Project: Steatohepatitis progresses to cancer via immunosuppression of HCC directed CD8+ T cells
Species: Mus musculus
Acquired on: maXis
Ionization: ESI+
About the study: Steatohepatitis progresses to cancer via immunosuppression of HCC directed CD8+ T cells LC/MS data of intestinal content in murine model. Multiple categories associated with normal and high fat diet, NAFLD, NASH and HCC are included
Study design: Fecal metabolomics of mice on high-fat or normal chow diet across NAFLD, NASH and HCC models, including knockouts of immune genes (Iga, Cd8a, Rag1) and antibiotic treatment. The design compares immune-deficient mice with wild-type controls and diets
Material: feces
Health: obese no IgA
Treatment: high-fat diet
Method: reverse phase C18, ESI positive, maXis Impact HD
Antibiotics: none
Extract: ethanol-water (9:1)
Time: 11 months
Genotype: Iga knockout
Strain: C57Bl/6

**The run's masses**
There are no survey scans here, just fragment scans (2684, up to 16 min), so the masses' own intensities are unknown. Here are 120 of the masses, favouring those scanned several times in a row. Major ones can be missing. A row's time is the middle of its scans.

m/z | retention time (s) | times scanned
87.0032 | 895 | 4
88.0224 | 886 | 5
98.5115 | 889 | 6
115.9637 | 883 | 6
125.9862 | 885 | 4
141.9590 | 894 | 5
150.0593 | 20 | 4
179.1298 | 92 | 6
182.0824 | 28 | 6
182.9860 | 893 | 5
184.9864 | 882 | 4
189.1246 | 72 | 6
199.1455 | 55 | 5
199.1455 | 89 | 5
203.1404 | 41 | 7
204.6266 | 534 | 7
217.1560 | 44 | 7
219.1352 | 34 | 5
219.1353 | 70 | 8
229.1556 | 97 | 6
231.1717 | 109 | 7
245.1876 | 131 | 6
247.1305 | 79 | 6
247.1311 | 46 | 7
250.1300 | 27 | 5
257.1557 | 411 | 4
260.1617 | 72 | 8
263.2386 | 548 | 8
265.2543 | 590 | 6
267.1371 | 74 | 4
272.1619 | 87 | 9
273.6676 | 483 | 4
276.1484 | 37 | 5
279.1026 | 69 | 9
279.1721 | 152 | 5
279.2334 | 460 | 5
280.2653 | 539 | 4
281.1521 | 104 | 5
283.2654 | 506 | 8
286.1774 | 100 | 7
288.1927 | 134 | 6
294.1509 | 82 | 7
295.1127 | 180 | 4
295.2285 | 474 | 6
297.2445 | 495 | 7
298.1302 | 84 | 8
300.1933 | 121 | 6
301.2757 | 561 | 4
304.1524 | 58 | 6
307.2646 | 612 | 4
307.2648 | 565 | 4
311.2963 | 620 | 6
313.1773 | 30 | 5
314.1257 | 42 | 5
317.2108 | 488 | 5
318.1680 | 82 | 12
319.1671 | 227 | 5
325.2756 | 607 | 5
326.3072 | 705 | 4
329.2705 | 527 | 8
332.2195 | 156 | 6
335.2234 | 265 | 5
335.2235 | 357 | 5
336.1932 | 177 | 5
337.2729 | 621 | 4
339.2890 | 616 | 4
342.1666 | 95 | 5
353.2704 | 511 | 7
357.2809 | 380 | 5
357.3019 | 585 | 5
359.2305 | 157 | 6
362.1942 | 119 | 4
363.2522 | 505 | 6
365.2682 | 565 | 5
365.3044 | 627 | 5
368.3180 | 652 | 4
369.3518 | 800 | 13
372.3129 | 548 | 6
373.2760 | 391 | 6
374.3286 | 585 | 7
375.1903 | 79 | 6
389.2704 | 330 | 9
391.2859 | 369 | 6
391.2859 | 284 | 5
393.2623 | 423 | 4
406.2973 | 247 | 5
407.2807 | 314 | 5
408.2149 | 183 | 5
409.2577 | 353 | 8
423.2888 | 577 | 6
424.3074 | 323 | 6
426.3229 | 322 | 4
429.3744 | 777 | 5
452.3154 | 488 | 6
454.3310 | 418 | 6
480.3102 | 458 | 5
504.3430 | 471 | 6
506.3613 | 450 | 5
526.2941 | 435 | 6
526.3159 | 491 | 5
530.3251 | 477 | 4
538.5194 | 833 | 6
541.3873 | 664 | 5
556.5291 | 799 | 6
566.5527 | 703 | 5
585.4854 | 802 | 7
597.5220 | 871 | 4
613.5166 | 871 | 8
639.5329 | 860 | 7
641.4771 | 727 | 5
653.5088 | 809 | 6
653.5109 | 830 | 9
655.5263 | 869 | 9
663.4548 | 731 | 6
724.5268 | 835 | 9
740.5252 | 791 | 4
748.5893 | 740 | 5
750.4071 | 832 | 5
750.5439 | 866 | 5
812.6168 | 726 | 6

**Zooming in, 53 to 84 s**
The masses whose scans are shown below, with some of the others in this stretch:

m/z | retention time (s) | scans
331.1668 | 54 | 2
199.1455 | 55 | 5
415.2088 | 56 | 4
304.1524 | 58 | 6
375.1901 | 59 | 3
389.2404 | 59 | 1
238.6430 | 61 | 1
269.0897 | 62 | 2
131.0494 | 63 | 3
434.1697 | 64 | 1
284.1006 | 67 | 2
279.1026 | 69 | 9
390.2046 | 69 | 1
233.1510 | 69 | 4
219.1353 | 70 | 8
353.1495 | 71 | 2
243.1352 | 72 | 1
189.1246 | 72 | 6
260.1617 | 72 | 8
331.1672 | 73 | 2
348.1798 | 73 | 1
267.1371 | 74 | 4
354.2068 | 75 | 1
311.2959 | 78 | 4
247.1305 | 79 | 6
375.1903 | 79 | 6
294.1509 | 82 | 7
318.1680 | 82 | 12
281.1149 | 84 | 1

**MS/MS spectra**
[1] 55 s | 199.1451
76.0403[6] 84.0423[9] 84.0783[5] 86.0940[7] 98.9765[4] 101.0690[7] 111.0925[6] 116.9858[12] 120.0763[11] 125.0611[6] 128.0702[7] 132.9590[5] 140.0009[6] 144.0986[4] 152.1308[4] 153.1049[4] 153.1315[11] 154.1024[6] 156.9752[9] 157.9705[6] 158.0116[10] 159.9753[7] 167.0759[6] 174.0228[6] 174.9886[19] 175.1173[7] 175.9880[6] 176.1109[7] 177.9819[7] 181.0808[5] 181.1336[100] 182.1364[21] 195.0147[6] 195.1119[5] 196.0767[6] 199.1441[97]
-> Best ion formula, uncertain: C10H19N2O2+. Confidence 0.88.
Peak formulas, by exact mass:
- 111.0925 C6H11N2+ (C4H8O2 lost)
- 128.0702 C6H10NO2+ (C4H9N lost)
- 181.1336 C10H17N2O+ (H2O lost)
- 199.1441 precursor

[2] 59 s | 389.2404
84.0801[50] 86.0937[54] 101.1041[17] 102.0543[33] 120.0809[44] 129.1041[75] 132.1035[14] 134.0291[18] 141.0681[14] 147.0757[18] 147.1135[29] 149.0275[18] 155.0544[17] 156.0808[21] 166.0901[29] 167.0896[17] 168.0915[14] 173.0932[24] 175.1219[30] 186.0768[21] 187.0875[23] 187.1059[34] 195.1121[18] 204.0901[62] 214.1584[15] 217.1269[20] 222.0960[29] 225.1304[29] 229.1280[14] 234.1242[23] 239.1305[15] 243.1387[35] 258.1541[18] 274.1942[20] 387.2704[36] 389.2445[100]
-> Low-mass fragments fit 156.0808 C11H10N+, 147.0757 C5H11N2O3+, 120.0809 C8H10N+, 102.0543 C4H8NO2+, 84.0801 C5H10N+. Possible markers: 120.0809 (phenylalanine immonium), 84.0801 (lysine or pipecolate immonium).

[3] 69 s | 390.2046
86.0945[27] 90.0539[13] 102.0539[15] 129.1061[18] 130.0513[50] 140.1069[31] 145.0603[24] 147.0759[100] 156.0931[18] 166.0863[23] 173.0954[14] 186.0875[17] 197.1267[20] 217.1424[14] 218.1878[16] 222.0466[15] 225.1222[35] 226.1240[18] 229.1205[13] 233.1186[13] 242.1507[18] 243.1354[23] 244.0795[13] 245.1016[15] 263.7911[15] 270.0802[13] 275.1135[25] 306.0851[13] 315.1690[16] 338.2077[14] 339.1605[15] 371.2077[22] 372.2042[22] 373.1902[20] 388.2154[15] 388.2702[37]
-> Low-mass fragments fit 147.0759 C5H11N2O3+, 145.0603 C5H9N2O3+.

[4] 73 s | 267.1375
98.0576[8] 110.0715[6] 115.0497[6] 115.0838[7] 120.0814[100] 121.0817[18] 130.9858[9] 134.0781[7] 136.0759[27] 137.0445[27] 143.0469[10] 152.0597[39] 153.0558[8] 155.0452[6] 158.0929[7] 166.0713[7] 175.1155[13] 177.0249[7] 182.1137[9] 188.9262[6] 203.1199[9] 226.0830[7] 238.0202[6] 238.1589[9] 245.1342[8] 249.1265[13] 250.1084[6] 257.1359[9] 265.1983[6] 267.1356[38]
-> Neutral losses: H2O to 249.1265. Low-mass fragments fit 120.0814 C8H10N+. Possible markers: 120.0814 (phenylalanine immonium).

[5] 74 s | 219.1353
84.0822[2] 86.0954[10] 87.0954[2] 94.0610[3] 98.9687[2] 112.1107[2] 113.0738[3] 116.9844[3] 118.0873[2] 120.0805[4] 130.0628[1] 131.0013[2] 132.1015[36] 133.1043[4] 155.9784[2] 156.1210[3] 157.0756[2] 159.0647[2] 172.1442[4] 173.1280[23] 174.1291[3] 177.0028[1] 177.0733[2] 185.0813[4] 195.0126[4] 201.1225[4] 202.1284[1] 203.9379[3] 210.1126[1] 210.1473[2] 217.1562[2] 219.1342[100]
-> [M+H]+ of C9H18N2O4; a weak lead is Serylleucine, CC(C)CC(NC(=O)C(N)CO)C(=O)O or something close to it. This scan alone may not settle the call. Confidence 0.52.
Peak formulas, by exact mass:
- 120.0805 C8H10N+
- 132.1015 C6H14NO2+ (C3H5NO2 lost)
- 159.0647 C7H11O4+ (C2H8N2 lost)
- 173.1280 C8H17N2O2+ (CH2O2 lost)
- 201.1225 C9H17N2O3+ (H2O lost)
- 219.1342 precursor
Structure candidates for C9H18N2O4 [M+H]+, most likely first:
- 0.40 Serylleucine, CC(C)CC(NC(=O)C(N)CO)C(=O)O
- 0.04 CC(C)CC(NC(=O)C(O)CN)C(=O)O
- 0.56 none of these

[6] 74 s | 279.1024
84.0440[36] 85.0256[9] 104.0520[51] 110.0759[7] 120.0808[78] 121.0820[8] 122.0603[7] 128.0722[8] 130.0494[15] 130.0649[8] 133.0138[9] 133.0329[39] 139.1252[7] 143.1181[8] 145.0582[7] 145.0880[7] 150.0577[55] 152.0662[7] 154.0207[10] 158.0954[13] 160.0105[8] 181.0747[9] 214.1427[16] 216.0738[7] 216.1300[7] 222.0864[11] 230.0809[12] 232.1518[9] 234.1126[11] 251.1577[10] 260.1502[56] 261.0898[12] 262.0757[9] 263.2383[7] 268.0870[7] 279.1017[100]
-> Tentatively gamma-Glutamylmethionine, CSCCC(NC(=O)CCC(N)C(=O)O)C(=O)O (C10H18N2O5S, [M+H]+). Confidence 0.61.
Peak formulas, by exact mass:
- 84.0440 C4H6NO+
- 104.0520 C4H10NS+
- 120.0808 C8H10N+
- 122.0603 C7H8NO+
- 130.0494 C5H8NO3+
- 130.0649 C9H8N+
- 133.0138 C4H5O5+
- 143.1181 C7H15N2O+
- 150.0577 C5H12NO2S+
- 261.0898 C10H17N2O4S+ (H2O lost)
- 262.0757 C10H16NO5S+ (NH3 lost)
- 279.1017 precursor
Structure candidates for C10H18N2O5S [M+H]+, most likely first:
- 0.61 gamma-Glutamylmethionine, CSCCC(NC(=O)CCC(N)C(=O)O)C(=O)O
- 0.39 none of these

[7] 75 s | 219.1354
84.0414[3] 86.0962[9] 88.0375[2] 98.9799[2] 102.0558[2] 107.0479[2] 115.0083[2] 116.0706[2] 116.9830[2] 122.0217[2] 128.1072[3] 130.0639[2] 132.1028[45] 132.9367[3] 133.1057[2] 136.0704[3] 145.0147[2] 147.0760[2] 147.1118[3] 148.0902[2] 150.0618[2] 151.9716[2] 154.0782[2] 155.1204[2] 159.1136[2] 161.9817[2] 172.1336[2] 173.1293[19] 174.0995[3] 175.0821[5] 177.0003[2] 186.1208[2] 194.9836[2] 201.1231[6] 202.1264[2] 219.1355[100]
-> Neutral losses: H2O to 201.1231, CH2O2 to 173.1293. Ranked ion formulas (unconfirmed): C9H19N2O4+, score 0.87. If right, neutral C9H18N2O4, [M+H]+. Under C9H19N2O4+: assigned product ions: 201.1231 C9H17N2O3+, 173.1293 C8H17N2O2+, 159.1136 C7H15N2O2+, 132.1028 C6H14NO2+, 128.1072 C7H14NO+, 116.0706 C5H10NO2+, 86.0962 C5H12N+. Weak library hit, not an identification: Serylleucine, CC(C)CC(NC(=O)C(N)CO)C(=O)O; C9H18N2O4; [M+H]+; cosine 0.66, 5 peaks.

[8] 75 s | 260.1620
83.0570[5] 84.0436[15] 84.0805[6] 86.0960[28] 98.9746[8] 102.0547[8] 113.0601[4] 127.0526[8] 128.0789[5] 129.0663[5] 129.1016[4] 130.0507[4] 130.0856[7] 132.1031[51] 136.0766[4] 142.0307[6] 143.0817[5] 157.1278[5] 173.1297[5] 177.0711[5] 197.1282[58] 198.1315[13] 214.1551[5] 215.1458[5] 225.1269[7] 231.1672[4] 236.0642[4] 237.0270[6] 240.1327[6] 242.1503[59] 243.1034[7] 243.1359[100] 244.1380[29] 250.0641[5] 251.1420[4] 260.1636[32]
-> Composition C11H22N3O4+; not identified further. This scan alone may not settle the call.

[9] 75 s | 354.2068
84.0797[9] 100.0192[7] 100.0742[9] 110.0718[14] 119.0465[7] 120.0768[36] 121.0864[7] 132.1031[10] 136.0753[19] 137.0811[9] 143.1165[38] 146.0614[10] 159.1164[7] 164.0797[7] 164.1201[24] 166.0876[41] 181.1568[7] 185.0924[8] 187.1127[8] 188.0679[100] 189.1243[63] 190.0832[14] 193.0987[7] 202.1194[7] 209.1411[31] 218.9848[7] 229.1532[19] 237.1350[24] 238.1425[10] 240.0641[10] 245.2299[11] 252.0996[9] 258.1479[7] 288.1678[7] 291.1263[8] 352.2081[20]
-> Low-mass fragments fit 159.1164 C12H15+, 121.0864 C5H13O3+.

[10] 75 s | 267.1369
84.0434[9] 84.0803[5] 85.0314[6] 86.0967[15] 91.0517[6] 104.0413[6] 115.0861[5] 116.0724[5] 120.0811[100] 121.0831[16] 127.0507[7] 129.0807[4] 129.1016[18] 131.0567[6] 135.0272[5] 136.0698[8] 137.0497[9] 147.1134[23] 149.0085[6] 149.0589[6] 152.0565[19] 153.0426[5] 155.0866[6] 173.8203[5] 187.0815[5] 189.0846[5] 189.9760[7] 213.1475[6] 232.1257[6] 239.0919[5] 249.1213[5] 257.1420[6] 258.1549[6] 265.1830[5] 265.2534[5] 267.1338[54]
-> Low-mass fragments fit 120.0811 C8H10N+, 86.0967 C5H12N+, 84.0803 C5H10N+. Possible markers: 120.0811 (phenylalanine immonium).

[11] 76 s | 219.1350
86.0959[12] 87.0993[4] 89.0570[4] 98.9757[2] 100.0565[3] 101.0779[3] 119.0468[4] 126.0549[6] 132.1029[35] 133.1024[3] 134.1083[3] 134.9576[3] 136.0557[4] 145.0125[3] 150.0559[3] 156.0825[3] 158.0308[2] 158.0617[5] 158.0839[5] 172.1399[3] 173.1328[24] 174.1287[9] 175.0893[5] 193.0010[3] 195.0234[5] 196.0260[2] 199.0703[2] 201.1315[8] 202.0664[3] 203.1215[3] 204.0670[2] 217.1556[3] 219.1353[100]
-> [M+H]+ of C9H18N2O4; a weak lead is Serylleucine, CC(C)CC(NC(=O)C(N)CO)C(=O)O or something close to it.

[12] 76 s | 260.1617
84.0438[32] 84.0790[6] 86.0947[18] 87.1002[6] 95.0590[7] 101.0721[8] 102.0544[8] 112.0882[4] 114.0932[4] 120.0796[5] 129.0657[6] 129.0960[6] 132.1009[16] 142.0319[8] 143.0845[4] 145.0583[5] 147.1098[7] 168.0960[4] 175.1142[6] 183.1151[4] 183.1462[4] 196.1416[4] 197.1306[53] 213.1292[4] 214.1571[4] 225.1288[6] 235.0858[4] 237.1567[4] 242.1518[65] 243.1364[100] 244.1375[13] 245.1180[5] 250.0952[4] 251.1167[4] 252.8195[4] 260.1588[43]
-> Composition C11H22N3O4+; not identified further. This scan alone may not settle the call.

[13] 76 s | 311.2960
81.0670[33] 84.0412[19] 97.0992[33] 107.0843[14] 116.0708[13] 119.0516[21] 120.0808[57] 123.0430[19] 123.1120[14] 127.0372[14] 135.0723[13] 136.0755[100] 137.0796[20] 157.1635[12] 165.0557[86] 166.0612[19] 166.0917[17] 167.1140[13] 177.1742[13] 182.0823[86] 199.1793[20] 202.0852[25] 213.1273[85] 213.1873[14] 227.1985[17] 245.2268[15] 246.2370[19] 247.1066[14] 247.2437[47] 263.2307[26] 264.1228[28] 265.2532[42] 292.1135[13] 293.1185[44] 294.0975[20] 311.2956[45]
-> Neutral losses: C2H6O to 265.2532.

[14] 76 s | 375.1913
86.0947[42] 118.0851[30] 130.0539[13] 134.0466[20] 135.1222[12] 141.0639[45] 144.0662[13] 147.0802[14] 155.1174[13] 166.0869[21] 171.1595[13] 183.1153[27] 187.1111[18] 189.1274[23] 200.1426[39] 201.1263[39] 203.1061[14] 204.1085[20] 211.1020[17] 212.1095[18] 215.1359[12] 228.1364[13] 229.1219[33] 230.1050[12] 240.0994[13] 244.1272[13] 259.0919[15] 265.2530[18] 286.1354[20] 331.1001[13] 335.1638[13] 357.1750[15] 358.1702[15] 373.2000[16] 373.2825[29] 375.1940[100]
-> Low-mass fragments fit 171.1595 C8H19N4+, 144.0662 C6H10NO3+.

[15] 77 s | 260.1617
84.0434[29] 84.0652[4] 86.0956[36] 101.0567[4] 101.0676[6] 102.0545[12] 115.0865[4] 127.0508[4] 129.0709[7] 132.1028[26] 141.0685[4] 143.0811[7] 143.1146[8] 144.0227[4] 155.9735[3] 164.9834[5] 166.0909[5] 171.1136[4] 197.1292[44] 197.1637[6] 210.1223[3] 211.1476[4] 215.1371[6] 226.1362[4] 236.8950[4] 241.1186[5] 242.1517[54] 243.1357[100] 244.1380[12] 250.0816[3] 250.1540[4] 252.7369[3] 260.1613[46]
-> Composition C11H22N3O4+; not identified further. This scan alone may not settle the call.

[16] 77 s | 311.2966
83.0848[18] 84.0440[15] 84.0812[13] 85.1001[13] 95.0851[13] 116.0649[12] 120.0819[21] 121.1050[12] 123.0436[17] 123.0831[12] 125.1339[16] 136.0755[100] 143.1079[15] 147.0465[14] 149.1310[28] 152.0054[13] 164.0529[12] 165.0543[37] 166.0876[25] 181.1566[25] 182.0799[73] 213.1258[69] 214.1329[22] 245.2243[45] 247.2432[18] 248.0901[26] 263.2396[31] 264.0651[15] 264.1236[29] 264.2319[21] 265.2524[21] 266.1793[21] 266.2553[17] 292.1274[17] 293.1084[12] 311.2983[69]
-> Neutral losses: C2H6O to 265.2524. Low-mass fragments fit 95.0851 C7H11+, 84.0812 C5H10N+, 84.0440 C4H6NO+, 83.0848 C6H11+.

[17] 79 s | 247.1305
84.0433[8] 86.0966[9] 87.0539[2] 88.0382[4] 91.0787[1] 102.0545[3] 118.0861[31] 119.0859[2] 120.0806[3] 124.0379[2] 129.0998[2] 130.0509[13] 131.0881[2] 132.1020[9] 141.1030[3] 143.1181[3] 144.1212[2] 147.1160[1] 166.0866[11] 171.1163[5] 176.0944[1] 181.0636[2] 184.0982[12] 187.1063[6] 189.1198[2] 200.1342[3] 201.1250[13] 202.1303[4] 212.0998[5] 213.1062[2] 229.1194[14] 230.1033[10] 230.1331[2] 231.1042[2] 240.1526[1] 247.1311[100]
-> Neutral losses: NH3 to 230.1033, H2O to 229.1194, CH2O2 to 201.1250, C5H7NO3 to 118.0861. Low-mass fragments fit 171.1163 C13H15+, 143.1181 C7H15N2O+, 141.1030 C7H13N2O+, 132.1020 C6H14NO2+, 119.0859 C9H11+, 118.0861 C5H12NO2+, 86.0966 C5H12N+. Possible markers: 86.0966 (leucine or isoleucine immonium).

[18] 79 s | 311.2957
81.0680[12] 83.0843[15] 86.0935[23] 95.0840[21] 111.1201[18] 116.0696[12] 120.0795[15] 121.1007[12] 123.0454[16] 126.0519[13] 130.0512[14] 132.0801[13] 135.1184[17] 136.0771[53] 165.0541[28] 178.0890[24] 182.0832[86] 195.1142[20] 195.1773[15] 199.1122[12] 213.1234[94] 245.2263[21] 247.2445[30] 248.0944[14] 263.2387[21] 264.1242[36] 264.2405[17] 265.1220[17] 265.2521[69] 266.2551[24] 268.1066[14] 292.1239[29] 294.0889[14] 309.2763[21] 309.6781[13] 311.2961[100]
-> Neutral losses: C2H6O to 265.2521.

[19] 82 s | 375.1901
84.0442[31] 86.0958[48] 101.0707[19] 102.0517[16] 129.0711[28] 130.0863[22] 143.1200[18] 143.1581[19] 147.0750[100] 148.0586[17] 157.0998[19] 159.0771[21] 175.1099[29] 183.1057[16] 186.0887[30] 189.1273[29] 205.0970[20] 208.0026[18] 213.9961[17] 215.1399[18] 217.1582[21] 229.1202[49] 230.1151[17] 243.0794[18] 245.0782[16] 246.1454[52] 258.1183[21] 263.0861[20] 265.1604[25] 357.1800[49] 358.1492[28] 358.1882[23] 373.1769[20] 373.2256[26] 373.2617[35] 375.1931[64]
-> Neutral losses: C5H7NO3 to 246.1454. Low-mass fragments fit 101.0707 C4H9N2O+, 86.0958 C5H12N+, 84.0442 C4H6NO+. Possible markers: 86.0958 (leucine or isoleucine immonium), 84.0442 (glutamate or glutamine fragment).

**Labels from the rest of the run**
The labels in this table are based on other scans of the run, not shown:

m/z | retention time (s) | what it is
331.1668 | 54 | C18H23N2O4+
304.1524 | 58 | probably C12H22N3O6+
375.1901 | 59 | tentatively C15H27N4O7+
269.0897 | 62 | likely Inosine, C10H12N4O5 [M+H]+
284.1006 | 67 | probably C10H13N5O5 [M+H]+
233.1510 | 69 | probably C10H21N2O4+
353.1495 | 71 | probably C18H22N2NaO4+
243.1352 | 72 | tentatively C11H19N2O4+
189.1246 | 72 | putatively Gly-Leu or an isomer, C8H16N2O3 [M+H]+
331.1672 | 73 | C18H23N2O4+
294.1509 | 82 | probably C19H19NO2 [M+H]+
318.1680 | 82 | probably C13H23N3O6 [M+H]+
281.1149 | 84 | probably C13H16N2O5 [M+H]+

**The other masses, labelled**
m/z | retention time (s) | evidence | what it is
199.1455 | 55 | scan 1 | tentatively C10H19N2O2+
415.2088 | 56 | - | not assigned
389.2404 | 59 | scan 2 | not assigned
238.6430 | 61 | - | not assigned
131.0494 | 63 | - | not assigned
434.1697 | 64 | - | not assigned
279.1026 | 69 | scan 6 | tentatively gamma-Glutamylmethionine, C10H18N2O5S [M+H]+
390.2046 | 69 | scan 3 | not assigned
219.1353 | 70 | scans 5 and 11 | tentatively Serylleucine or an isomer, C9H18N2O4 [M+H]+
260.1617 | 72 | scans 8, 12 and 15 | probably C11H22N3O4+
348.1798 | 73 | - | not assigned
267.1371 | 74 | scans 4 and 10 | not assigned
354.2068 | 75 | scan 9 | not assigned
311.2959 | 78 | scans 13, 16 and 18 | not assigned
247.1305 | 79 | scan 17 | not assigned
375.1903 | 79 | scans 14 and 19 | not assigned